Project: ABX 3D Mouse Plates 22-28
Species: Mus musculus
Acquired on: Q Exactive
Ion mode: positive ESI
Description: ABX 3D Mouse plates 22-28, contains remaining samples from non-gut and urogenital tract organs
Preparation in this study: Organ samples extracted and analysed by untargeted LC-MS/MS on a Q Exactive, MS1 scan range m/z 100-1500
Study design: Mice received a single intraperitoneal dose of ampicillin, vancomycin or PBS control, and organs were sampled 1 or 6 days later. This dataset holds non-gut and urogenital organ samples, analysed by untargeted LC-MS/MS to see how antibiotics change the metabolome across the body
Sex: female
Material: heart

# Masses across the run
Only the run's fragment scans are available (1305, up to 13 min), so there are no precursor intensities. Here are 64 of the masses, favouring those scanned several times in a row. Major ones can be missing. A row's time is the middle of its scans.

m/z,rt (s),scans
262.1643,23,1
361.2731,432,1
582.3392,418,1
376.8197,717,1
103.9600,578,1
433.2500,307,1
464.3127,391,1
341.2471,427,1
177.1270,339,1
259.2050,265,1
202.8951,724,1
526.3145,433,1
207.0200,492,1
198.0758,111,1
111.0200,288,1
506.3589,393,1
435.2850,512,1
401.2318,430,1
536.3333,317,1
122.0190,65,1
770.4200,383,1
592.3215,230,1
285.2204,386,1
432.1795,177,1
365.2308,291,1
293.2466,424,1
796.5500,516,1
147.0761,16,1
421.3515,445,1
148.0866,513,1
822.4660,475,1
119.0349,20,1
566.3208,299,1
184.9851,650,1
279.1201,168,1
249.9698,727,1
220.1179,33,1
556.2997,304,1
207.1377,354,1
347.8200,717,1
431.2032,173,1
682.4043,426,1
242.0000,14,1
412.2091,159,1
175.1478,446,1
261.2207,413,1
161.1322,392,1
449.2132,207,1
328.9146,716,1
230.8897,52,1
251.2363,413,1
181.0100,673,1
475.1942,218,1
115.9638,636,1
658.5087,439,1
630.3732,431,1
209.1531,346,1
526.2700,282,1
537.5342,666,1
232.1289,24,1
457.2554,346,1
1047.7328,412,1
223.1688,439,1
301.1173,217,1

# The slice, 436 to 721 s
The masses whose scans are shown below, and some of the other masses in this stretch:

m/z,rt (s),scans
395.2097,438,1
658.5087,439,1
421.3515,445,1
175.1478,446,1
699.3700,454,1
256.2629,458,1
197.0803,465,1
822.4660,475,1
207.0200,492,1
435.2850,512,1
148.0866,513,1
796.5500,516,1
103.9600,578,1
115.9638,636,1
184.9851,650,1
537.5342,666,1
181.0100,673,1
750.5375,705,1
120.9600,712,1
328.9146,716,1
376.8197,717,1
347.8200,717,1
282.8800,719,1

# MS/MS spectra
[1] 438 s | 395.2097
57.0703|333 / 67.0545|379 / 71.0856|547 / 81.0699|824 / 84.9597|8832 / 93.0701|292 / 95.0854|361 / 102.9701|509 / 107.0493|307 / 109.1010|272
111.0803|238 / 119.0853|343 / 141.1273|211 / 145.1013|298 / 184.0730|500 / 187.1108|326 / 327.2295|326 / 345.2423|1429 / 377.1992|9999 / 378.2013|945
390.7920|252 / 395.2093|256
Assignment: Neutral losses: H2O to 377.1992. By mass alone: 81.0699 C6H9+, 71.0856 C5H11+.

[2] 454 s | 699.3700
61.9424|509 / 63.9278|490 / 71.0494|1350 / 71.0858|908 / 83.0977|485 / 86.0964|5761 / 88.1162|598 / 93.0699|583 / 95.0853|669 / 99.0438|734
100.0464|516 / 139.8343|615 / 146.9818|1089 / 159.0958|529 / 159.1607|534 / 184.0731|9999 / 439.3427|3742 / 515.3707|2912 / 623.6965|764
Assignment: By mass alone: 159.1607 C7H19N4+, 99.0438 C5H7O2+, 95.0853 C7H11+, 93.0699 C7H9+, 86.0964 C5H12N+, 71.0858 C5H11+, 71.0494 C4H7O+.

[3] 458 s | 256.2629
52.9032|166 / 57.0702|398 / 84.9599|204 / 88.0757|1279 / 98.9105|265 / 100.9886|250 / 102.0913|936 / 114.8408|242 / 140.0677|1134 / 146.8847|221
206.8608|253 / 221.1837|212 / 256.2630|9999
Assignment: Ion formula C16H34NO+; adduct and structure open. A better scan would help confirm this.

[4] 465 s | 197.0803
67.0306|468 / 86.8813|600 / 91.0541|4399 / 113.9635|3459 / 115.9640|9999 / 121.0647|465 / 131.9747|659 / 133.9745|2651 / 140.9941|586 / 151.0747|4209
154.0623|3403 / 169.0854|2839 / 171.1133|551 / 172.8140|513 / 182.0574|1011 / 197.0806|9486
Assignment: Tentative composition C10H13O4+. A better scan would help confirm this.

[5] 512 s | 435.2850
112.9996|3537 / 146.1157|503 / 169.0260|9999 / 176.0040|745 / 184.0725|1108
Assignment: Tentative formulas, best first: C22H44O6P+, score 0.12.

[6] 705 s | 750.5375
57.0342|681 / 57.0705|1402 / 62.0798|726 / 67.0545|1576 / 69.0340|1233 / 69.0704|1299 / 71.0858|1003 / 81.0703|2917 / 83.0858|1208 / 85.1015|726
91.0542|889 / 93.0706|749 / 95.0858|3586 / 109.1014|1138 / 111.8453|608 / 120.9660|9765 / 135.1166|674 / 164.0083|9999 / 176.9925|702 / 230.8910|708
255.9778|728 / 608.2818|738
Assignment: Likely the lipid PE O-36:3 (C41H78NO7P, [M+Na]+). Estimated probability 0.90.
Assigned peaks: 57.0342 C3H5O+; 57.0705 C4H9+; 67.0545 C5H7+; 69.0340 C4H5O+; 69.0704 C5H9+; 71.0858 C5H11+; 81.0703 C6H9+; 83.0858 C6H11+; 85.1015 C6H13+; 91.0542 C7H7+; 93.0706 C7H9+; 95.0858 C7H11+; 109.1014 C8H13+; 135.1166 C10H15+; 164.0083 C2H8NNaO4P+; 176.9925 C3H7NaO5P+

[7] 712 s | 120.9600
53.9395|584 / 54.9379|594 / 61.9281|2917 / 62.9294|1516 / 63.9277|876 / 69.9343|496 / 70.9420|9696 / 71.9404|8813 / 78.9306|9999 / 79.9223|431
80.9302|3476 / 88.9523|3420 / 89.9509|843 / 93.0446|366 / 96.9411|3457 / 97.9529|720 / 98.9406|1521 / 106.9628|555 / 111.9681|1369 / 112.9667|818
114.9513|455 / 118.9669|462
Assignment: Reads as inorganic or metal-containing ion. Estimated probability 0.80.

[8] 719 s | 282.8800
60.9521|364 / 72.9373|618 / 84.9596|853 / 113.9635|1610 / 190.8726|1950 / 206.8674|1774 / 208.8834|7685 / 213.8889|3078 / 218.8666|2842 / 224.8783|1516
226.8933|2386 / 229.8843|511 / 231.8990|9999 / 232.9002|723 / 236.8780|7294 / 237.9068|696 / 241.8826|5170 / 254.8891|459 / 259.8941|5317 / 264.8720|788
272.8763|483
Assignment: Reads as inorganic or metal-containing ion. Estimated probability 0.80.

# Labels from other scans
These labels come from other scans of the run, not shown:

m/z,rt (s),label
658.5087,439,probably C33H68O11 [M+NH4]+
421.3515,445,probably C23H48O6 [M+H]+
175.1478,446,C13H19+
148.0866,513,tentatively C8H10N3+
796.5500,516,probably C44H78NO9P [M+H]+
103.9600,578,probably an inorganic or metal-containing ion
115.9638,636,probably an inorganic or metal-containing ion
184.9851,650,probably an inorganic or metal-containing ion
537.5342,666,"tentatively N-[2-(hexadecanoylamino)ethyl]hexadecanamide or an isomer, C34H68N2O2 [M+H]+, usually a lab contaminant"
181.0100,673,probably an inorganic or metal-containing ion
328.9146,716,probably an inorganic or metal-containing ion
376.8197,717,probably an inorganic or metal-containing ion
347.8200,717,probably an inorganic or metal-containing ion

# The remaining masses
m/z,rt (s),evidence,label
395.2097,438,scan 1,unlabelled
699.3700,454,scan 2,unlabelled
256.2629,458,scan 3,probably C16H34NO+
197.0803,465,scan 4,tentatively C10H13O4+
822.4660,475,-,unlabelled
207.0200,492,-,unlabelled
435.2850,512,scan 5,unlabelled
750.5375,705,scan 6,"likely PE O-36:3, C41H78NO7P [M+Na]+"
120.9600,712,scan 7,probably an inorganic or metal-containing ion
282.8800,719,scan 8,probably an inorganic or metal-containing ion